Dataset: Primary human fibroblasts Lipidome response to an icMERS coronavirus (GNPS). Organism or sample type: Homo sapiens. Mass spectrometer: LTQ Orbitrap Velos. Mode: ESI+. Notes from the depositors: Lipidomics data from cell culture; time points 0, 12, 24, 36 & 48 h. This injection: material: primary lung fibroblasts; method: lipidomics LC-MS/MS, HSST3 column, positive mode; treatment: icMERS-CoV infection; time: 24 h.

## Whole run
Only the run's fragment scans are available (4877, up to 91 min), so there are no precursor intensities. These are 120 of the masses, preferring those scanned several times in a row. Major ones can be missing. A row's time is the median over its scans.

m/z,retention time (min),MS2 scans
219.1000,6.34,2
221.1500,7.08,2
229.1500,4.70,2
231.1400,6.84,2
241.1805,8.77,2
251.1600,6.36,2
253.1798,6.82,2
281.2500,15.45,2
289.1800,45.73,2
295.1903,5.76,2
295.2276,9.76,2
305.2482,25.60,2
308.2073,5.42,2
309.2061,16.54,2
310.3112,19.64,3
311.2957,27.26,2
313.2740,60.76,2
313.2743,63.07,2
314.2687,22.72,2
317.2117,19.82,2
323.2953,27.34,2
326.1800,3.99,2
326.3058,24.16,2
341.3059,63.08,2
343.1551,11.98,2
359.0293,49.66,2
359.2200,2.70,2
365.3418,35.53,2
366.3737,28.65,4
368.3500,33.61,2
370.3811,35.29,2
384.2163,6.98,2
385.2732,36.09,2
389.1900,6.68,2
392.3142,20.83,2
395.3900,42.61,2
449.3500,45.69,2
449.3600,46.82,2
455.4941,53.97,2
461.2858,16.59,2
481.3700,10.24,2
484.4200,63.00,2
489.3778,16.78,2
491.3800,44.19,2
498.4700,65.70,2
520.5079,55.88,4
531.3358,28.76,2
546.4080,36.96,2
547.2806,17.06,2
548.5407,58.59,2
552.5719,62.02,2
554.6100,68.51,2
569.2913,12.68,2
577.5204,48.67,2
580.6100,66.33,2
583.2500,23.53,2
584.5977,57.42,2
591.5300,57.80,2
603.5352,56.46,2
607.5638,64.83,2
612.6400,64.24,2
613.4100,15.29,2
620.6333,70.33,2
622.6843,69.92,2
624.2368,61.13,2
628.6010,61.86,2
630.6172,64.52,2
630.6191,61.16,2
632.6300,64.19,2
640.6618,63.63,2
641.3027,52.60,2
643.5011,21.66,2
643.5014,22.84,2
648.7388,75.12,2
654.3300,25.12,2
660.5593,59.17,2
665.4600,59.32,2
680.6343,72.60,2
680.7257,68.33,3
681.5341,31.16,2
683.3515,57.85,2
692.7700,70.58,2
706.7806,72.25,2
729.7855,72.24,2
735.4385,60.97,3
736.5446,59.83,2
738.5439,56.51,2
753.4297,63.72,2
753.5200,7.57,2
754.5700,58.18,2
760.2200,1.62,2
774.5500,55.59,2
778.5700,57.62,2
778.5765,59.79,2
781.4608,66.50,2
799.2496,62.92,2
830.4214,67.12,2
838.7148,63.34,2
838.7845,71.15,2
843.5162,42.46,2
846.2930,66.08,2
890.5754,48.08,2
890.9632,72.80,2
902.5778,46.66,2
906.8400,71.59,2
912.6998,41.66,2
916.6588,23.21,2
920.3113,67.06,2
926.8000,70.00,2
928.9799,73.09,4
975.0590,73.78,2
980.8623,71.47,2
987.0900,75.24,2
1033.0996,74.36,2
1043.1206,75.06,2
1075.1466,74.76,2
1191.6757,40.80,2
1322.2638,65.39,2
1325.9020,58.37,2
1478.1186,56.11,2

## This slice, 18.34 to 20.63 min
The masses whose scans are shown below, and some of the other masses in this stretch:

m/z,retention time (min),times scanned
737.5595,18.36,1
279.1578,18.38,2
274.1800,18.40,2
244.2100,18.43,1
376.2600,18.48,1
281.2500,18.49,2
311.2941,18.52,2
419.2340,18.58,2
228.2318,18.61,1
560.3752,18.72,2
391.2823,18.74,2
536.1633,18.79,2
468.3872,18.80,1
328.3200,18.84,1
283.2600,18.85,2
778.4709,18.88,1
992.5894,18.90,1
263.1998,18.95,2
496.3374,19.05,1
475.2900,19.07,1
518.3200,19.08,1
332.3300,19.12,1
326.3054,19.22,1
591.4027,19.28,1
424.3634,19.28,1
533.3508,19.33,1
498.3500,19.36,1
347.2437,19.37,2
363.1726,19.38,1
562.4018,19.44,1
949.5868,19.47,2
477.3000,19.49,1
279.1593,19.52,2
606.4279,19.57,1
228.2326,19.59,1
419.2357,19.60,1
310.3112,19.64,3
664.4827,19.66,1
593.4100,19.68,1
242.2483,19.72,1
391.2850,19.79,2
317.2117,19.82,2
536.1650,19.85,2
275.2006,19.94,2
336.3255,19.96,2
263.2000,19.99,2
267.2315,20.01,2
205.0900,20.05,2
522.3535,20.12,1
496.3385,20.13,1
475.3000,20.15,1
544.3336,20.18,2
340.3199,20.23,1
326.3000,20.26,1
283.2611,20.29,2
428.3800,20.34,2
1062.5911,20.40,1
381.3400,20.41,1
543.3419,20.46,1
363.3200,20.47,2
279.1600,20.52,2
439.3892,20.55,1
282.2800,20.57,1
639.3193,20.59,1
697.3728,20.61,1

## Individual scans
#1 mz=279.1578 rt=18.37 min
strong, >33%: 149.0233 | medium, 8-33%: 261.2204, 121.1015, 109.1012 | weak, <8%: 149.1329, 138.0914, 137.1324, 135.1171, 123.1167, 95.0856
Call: Likely formula C16H22O4 ([M+H]+, ion C16H23O4+). Class: Benzene and substituted derivatives. This scan alone may not settle the call.
Possible structures for C16H22O4 [M+H]+ (probability):
  Diisobutyl phthalate, CC(C)COC(=O)c1ccccc1C(=O)OCC(C)C, p=0.14
  Dibutyl phthalate, CCCCOC(=O)c1ccccc1C(=O)OCCCC, p=0.12
  MEHP, CCCCC(CC)COC(=O)c1ccccc1C(=O)O, p=0.12
  Octyl hydrogen phthalate, CCCCCCCCOC(=O)c1ccccc1C(=O)O, p=0.09
  other, p=0.53
Assigned peaks:
  m/z 95.0856 C7H11+
  m/z 109.1012 C8H13+
  m/z 121.1015 C9H13+
  m/z 123.1167 C9H15+
  m/z 135.1171 C10H15+
  m/z 149.0233 C8H5O3+
  m/z 149.1329 C11H17+

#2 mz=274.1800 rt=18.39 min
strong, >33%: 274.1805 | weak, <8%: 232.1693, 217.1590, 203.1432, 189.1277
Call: Likely formula C17H23NO2 ([M+H]+, ion C17H24NO2+).
Assigned peaks:
  m/z 189.1277 C13H17O+
  m/z 203.1432 C14H19O+
  m/z 217.1590 C15H21O+
  m/z 232.1693 C15H22NO+
  m/z 274.1805 C17H24NO2+ (precursor)

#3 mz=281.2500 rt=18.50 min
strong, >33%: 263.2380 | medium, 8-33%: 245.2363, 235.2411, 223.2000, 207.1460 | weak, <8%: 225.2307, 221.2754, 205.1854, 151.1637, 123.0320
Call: Likely formula C18H32O2 ([M+H]+, ion C18H33O2+). This scan alone may not settle the call.
Assigned peaks:
  m/z 235.2411 C17H31+
  m/z 263.2380 C18H31O+

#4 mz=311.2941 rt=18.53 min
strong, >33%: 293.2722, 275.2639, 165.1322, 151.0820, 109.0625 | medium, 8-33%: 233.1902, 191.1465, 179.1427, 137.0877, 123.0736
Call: Tentative composition C20H39O2+. This scan alone may not settle the call. Much of the strong signal is not assigned to this ion.

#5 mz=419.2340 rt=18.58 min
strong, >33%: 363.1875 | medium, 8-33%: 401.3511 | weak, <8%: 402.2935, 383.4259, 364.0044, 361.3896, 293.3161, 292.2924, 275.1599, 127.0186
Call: Ion formula C24H36O4P+; adduct and structure open. This scan alone may not settle the call.

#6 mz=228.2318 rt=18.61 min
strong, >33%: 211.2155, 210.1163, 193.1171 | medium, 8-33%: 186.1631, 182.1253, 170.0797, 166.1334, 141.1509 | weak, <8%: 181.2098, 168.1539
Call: Tentative composition C14H30NO+. This scan alone may not settle the call. Much of the strong signal is not assigned to this ion.

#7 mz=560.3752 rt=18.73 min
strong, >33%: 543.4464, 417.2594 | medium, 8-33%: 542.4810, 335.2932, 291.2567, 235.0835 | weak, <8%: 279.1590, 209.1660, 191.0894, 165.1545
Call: Tentative composition C29H54NO9+. This scan alone may not settle the call. Much of the strong signal is not assigned to this ion.

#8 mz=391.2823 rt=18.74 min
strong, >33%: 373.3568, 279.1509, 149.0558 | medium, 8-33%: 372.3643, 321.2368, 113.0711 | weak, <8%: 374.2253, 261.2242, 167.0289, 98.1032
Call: Tentative composition C24H39O4+. This scan alone may not settle the call. Much of the strong signal is not assigned to this ion.

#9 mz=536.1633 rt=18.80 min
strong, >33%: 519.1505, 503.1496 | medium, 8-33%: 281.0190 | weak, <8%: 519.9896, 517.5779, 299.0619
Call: Reads as siloxane background ion. This scan alone may not settle the call.

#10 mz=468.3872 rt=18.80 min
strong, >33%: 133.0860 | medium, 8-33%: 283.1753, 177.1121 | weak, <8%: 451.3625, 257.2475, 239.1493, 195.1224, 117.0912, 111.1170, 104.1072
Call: Likely formula C24H50O7 ([M+NH4]+, ion C24H54NO7+). This scan alone may not settle the call.
Possible structures for C24H50O7 [M+NH4]+ (probability):
  Hexaethylene glycol monododecyl ether, CCCCCCCCCCCCOCCOCCOCCOCCOCCOCCO, p=0.26
  CCCCCCCCCCC(C)OCCOCCOCCOCCOCCOCCO (in silico), p=0.05
  CC(C)CC(C)CC(CC(C)C)OCCOCCOCCOCCOCCOCCO, p=0.05
  other, p=0.64
Assigned peaks:
  m/z 111.1170 C8H15+
  m/z 117.0912 C6H13O2+
  m/z 195.1224 C8H19O5+
  m/z 239.1493 C10H23O6+
  m/z 257.2475 C16H33O2+
  m/z 283.1753 C12H27O7+
  m/z 451.3625 C24H51O7+

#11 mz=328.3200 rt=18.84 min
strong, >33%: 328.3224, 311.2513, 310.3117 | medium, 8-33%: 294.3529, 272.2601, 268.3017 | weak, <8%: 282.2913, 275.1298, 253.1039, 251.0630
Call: Tentative composition C20H42NO2+.
Assigned peaks:
  m/z 268.3017 C18H38N+
  m/z 272.2601 C16H34NO2+
  m/z 310.3117 C20H40NO+
  m/z 328.3224 C20H42NO2+ (precursor)

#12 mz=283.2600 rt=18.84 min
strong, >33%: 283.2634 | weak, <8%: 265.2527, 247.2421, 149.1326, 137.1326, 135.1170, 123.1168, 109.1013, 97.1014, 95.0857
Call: No confident match or formula.

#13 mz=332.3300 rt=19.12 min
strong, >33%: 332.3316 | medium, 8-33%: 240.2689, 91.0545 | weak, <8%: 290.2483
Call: [M]+ of C23H42N; probably Benzyl-dimethyl-tetradecylammonium, CCCCCCCCCCCCCC[N+](C)(C)Cc1ccccc1 or a near isomer.
Possible structures (probability):
  Benzyl-dimethyl-tetradecylammonium, CCCCCCCCCCCCCC[N+](C)(C)Cc1ccccc1 as [M]+, p=0.48
  N-benzyl-14-methylpentadecan-1-amine, CC(C)CCCCCCCCCCCCCNCc1ccccc1 as [M+H]+, p=0.09
  N-benzylhexadecan-1-amine, CCCCCCCCCCCCCCCCNCc1ccccc1 as [M+H]+, p=0.04
  other, p=0.39
Assigned peaks:
  m/z 91.0545 C7H7+
  m/z 240.2689 C16H34N+
  m/z 332.3316 C23H42N+ (precursor)

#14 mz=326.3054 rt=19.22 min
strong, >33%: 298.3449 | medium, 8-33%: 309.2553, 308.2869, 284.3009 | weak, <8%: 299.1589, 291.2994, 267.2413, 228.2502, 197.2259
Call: Ion formula C20H40NO2+; adduct and structure open. Much of the strong signal is not assigned to this ion.

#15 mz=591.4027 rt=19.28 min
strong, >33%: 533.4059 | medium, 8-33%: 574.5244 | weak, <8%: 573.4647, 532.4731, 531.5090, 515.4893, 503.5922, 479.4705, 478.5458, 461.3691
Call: Candidate ion formulas, none certain: C31H60O8P+, score 0.18.

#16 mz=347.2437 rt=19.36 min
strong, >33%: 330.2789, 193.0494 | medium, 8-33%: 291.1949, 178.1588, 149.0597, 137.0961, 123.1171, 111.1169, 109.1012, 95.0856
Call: Fragments with one fitting formula: 123.1171 C9H15+, 111.1169 C8H15+, 109.1012 C8H13+, 95.0856 C7H11+.

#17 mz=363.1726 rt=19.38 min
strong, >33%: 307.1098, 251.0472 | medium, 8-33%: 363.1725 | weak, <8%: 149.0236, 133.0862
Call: Tentative composition C20H28O4P+.
Possible structures for C20H27O4P [M+H]+ (probability):
  bis(4-tert-butylphenyl) hydrogen phosphate, CC(C)(C)c1ccc(OP(=O)(O)Oc2ccc(C(C)(C)C)cc2)cc1, p=0.23
  bis(2-tert-butylphenyl) hydrogen phosphate, CC(C)(C)c1ccccc1OP(=O)(O)Oc1ccccc1C(C)(C)C, p=0.08
  other, p=0.69
Assigned peaks:
  m/z 251.0472 C12H12O4P+
  m/z 307.1098 C16H20O4P+
  m/z 363.1725 C20H28O4P+ (precursor)

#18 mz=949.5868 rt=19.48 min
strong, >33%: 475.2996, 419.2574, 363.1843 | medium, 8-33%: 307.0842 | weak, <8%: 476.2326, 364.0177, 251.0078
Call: Tentative composition C56H87O8P2+. This scan alone may not settle the call.
Assigned peaks:
  m/z 251.0078 C4H13O8P2+
  m/z 307.0842 C12H21O5P2+
  m/z 363.1843 C17H33O4P2+

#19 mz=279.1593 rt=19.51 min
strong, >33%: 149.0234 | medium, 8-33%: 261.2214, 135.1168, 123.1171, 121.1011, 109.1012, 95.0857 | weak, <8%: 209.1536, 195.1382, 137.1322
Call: Likely formula C16H22O4 ([M+H]+, ion C16H23O4+). This scan alone may not settle the call.
Possible structures for C16H22O4 [M+H]+ (probability):
  Diisobutyl phthalate, CC(C)COC(=O)c1ccccc1C(=O)OCC(C)C, p=0.20
  Dibutyl phthalate, CCCCOC(=O)c1ccccc1C(=O)OCCCC, p=0.13
  MEHP, CCCCC(CC)COC(=O)c1ccccc1C(=O)O, p=0.07
  Octyl hydrogen phthalate, CCCCCCCCOC(=O)c1ccccc1C(=O)O, p=0.06
  other, p=0.54
Assigned peaks:
  m/z 95.0857 C7H11+
  m/z 109.1012 C8H13+
  m/z 121.1011 C9H13+
  m/z 123.1171 C9H15+
  m/z 135.1168 C10H15+
  m/z 137.1322 C10H17+
  m/z 149.0234 C8H5O3+
  m/z 195.1382 C12H19O2+
  m/z 209.1536 C13H21O2+

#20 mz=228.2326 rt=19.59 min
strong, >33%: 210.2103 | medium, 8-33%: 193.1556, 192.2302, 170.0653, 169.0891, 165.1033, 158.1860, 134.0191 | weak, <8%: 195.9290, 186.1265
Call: Tentative composition C14H30NO+.

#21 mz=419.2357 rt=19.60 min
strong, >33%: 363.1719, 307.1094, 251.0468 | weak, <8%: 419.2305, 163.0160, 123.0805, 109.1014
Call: Tentatively CC(C)(C)c1ccc(OP(=O)(O)Oc2ccccc2C(C)(C)C)c(C(C)(C)C)c1 or a related isomer (C24H35O4P, [M+H]+).
Possible structures for C24H35O4P [M+H]+ (probability):
  CC(C)(C)c1ccc(OP(=O)(O)Oc2ccccc2C(C)(C)C)c(C(C)(C)C)c1, p=0.13
  CC(C)(C)c1ccc(OP(=O)(O)Oc2ccc(C(C)(C)C)cc2C(C)(C)C)cc1 (in silico), p=0.05
  other, p=0.82
Assigned peaks:
  m/z 123.0805 C8H11O+
  m/z 251.0468 C12H12O4P+
  m/z 307.1094 C16H20O4P+
  m/z 363.1719 C20H28O4P+
  m/z 419.2305 C24H36O4P+ (precursor)

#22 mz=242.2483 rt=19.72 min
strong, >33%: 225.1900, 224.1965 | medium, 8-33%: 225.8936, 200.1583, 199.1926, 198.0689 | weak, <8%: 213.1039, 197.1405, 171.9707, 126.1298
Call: Tentative composition C15H32NO+. This scan alone may not settle the call. Much of the strong signal is not assigned to this ion.

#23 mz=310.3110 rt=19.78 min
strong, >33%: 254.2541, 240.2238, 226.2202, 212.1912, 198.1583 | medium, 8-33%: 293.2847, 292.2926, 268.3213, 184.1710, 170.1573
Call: Tentative composition C20H40NO+. Much of the strong signal is not assigned to this ion.

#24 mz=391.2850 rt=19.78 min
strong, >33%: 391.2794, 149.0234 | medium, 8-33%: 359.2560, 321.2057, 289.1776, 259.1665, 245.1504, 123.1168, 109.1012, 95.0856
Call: Fragments with one fitting formula: 123.1168 C9H15+, 109.1012 C8H13+, 95.0856 C7H11+.

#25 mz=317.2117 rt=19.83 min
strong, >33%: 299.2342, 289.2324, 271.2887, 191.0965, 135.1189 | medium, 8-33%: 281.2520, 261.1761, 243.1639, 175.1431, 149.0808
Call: Ion formula C20H29O3+; adduct and structure open. This scan alone may not settle the call. Much of the strong signal is not assigned to this ion.

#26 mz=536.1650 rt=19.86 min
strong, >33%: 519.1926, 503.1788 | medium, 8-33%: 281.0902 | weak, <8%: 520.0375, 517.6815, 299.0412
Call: Reads as siloxane background ion. This scan alone may not settle the call.

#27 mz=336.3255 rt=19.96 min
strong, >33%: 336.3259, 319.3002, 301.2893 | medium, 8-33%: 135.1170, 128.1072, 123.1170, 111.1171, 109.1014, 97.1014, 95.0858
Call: Ion formula C22H42NO+; adduct and structure open.
Assigned peaks:
  m/z 95.0858 C7H11+
  m/z 97.1014 C7H13+
  m/z 109.1014 C8H13+
  m/z 111.1171 C8H15+
  m/z 123.1170 C9H15+
  m/z 128.1072 C7H14NO+
  m/z 135.1170 C10H15+
  m/z 301.2893 C22H37+
  m/z 319.3002 C22H39O+
  m/z 336.3259 C22H42NO+ (precursor)

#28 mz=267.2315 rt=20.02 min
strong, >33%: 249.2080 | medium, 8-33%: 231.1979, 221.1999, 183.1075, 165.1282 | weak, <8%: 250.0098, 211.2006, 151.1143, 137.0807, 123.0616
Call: Ion formula C17H31O2+; adduct and structure open. This scan alone may not settle the call. Much of the strong signal is not assigned to this ion.

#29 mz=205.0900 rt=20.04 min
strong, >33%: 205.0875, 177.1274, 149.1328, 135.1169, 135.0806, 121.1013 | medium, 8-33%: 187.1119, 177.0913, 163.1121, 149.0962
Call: Tentative composition C9H17O3S+. This spectrum alone may not be enough to confirm it.

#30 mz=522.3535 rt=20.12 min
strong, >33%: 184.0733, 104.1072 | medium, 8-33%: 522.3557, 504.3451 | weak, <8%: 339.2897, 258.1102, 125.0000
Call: Fragments are those of a lysophosphatidylcholine. Mass fits LPC 18:1, C26H52NO7P, as [M+H]+.
Assigned peaks:
  m/z 104.1072 C5H14NO+
  m/z 184.0733 C5H15NO4P+
  m/z 504.3451 C26H51NO6P+
  m/z 522.3557 C26H53NO7P+ (precursor)

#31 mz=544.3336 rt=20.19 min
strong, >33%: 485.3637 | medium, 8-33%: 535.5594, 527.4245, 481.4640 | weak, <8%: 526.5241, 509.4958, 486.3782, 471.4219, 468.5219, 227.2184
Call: Comes out with scan 30, and the two masses fit one molecule, C26H52NO7P, as [M+H]+ there and [M+Na]+ here. That would make the ion C26H52NNaO7P+.

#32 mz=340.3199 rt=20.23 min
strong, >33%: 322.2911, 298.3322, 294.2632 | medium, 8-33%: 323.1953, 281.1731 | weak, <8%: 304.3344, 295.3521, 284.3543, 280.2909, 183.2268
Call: Tentative composition C21H42NO2+. This scan alone may not settle the call. Much of the strong signal is not assigned to this ion.

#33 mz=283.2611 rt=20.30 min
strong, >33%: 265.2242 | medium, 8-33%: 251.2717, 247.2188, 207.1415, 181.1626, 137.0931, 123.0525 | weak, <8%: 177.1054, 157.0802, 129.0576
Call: Ion formula C18H35O2+; adduct and structure open. This scan alone may not settle the call. Much of the strong signal is not assigned to this ion.

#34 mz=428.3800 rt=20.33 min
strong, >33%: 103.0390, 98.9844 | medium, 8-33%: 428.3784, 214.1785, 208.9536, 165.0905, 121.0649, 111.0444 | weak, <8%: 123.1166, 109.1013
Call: Fragments with one fitting formula: 123.1166 C9H15+, 109.1013 C8H13+, 103.0390 C4H7O3+.

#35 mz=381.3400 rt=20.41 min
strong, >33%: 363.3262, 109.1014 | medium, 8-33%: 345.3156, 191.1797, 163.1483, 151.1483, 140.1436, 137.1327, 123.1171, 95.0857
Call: Likely formula C24H44O3 ([M+H]+, ion C24H45O3+).
Assigned peaks:
  m/z 95.0857 C7H11+
  m/z 109.1014 C8H13+
  m/z 123.1171 C9H15+
  m/z 137.1327 C10H17+
  m/z 151.1483 C11H19+
  m/z 163.1483 C12H19+
  m/z 191.1797 C14H23+
  m/z 345.3156 C24H41O+
  m/z 363.3262 C24H43O2+

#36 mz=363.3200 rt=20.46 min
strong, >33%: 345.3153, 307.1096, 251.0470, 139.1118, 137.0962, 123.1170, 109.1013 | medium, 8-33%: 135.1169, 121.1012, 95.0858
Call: Fragments with one fitting formula: 135.1169 C10H15+, 123.1170 C9H15+, 121.1012 C9H13+, 109.1013 C8H13+, 95.0858 C7H11+.

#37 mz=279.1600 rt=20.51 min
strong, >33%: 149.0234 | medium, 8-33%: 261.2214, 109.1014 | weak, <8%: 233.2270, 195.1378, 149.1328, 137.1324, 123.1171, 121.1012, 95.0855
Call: Likely formula C16H22O4 ([M+H]+, ion C16H23O4+). Class: Benzene and substituted derivatives.
Possible structures for C16H22O4 [M+H]+ (probability):
  Dibutyl phthalate, CCCCOC(=O)c1ccccc1C(=O)OCCCC, p=0.20
  Diisobutyl phthalate, CC(C)COC(=O)c1ccccc1C(=O)OCC(C)C, p=0.11
  MEHP, CCCCC(CC)COC(=O)c1ccccc1C(=O)O, p=0.06
  Octyl hydrogen phthalate, CCCCCCCCOC(=O)c1ccccc1C(=O)O, p=0.04
  other, p=0.59
Assigned peaks:
  m/z 95.0855 C7H11+
  m/z 109.1014 C8H13+
  m/z 121.1012 C9H13+
  m/z 123.1171 C9H15+
  m/z 137.1324 C10H17+
  m/z 149.0234 C8H5O3+
  m/z 149.1328 C11H17+
  m/z 195.1378 C12H19O2+

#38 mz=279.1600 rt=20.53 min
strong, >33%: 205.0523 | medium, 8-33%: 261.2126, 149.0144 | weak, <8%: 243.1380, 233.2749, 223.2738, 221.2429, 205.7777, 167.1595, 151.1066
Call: Ion formula C16H23O4+; adduct and structure open. This scan alone may not settle the call. Much of the strong signal is not assigned to this ion.

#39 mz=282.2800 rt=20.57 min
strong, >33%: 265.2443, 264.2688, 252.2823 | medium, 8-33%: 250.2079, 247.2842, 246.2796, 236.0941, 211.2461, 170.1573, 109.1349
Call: Likely formula C18H35NO ([M+H]+, ion C18H36NO+).

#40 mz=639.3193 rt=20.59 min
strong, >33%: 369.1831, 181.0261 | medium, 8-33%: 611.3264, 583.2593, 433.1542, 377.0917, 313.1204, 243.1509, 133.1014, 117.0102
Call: Neutral losses: CO to 611.3264, C4H8 to 583.2593. Fragments with one fitting formula: 133.1014 C10H13+.

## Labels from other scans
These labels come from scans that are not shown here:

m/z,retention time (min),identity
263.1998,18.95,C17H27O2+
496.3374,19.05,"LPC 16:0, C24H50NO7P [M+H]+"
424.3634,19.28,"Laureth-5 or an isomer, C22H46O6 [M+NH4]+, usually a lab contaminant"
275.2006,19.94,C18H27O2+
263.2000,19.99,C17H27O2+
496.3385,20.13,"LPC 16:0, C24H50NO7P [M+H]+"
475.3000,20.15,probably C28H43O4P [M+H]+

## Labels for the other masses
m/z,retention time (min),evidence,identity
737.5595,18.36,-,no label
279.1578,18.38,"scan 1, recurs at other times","probably C16H22O4 [M+H]+ (perhaps background, or a peak's tail)"
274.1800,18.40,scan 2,probably C17H23NO2 [M+H]+
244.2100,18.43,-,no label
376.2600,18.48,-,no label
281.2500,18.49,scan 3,probably C18H32O2 [M+H]+
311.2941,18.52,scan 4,tentatively C20H39O2+ (the spectrum may be mixed)
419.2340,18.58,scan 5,probably C24H36O4P+
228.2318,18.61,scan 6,tentatively C14H30NO+ (the spectrum may be mixed)
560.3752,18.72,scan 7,tentatively C29H54NO9+ (the spectrum may be mixed)
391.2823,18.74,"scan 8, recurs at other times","tentatively C24H39O4+ (the spectrum may be mixed) (perhaps background, or a peak's tail)"
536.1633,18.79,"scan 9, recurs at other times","probably a siloxane background ion (perhaps background, or a peak's tail)"
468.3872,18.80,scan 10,probably C24H50O7 [M+NH4]+
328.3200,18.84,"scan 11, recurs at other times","tentatively C20H42NO2+ (perhaps background, or a peak's tail)"
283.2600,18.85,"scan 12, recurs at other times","no label (perhaps background, or a peak's tail)"
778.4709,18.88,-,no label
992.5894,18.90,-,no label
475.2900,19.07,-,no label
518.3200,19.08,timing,probably [M+Na]+ of the molecule that gives 496.3374 (LPC 16:0)
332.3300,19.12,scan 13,"likely Benzyl-dimethyl-tetradecylammonium or an isomer, C23H42N [M]+, usually a lab contaminant"
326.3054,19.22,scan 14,probably C20H40NO2+ (the spectrum may be mixed)
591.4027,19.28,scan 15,no label
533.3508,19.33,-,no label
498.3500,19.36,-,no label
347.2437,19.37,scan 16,no label
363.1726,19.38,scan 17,tentatively C20H28O4P+
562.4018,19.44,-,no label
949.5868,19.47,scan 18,tentatively C56H87O8P2+
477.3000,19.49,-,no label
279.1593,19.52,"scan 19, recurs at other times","probably C16H22O4 [M+H]+ (perhaps background, or a peak's tail)"
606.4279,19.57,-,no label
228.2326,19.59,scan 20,tentatively C14H30NO+
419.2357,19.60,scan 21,"tentatively CC(C)(C)c1ccc(OP(=O)(O)Oc2ccccc2C(C)(C)C)c(C(C)(C)C)c1 or an isomer, C24H35O4P [M+H]+, usually a lab contaminant"
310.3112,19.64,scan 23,tentatively C20H40NO+ (the spectrum may be mixed)
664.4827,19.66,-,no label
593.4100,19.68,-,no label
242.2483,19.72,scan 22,tentatively C15H32NO+ (the spectrum may be mixed)
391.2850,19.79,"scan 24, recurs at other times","no label (perhaps background, or a peak's tail)"
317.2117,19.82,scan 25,probably C20H29O3+ (the spectrum may be mixed)
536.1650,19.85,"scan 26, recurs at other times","probably a siloxane background ion (perhaps background, or a peak's tail)"
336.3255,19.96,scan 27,C22H42NO+
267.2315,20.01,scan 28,probably C17H31O2+ (the spectrum may be mixed)
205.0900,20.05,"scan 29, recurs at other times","tentatively C9H17O3S+ (perhaps background, or a peak's tail)"
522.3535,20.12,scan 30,"LPC 18:1, C26H52NO7P [M+H]+"
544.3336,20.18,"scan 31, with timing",probably [M+Na]+ of the molecule that gives 522.3535 (LPC 18:1)
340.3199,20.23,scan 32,tentatively C21H42NO2+ (the spectrum may be mixed)
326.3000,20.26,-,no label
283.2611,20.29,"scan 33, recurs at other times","probably C18H35O2+ (the spectrum may be mixed) (perhaps background, or a peak's tail)"
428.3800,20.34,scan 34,no label
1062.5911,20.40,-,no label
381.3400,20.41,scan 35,probably C24H44O3 [M+H]+
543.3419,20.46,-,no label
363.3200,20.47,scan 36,no label
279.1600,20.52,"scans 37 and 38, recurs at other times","probably C16H22O4 [M+H]+ (perhaps background, or a peak's tail)"
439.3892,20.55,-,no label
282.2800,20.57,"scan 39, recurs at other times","probably C18H35NO [M+H]+ (perhaps background, or a peak's tail)"
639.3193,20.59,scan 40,no label
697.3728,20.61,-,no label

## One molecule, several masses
- At 19.05 min, 2 masses probably come from one molecule, LPC 16:0 (C24H50NO7P): 496.3374 [M+H]+ and 518.3200 [M+Na]+.
- At 20.12 min, 2 masses probably come from one molecule, LPC 18:1 (C26H52NO7P): 522.3535 [M+H]+ and 544.3336 [M+Na]+.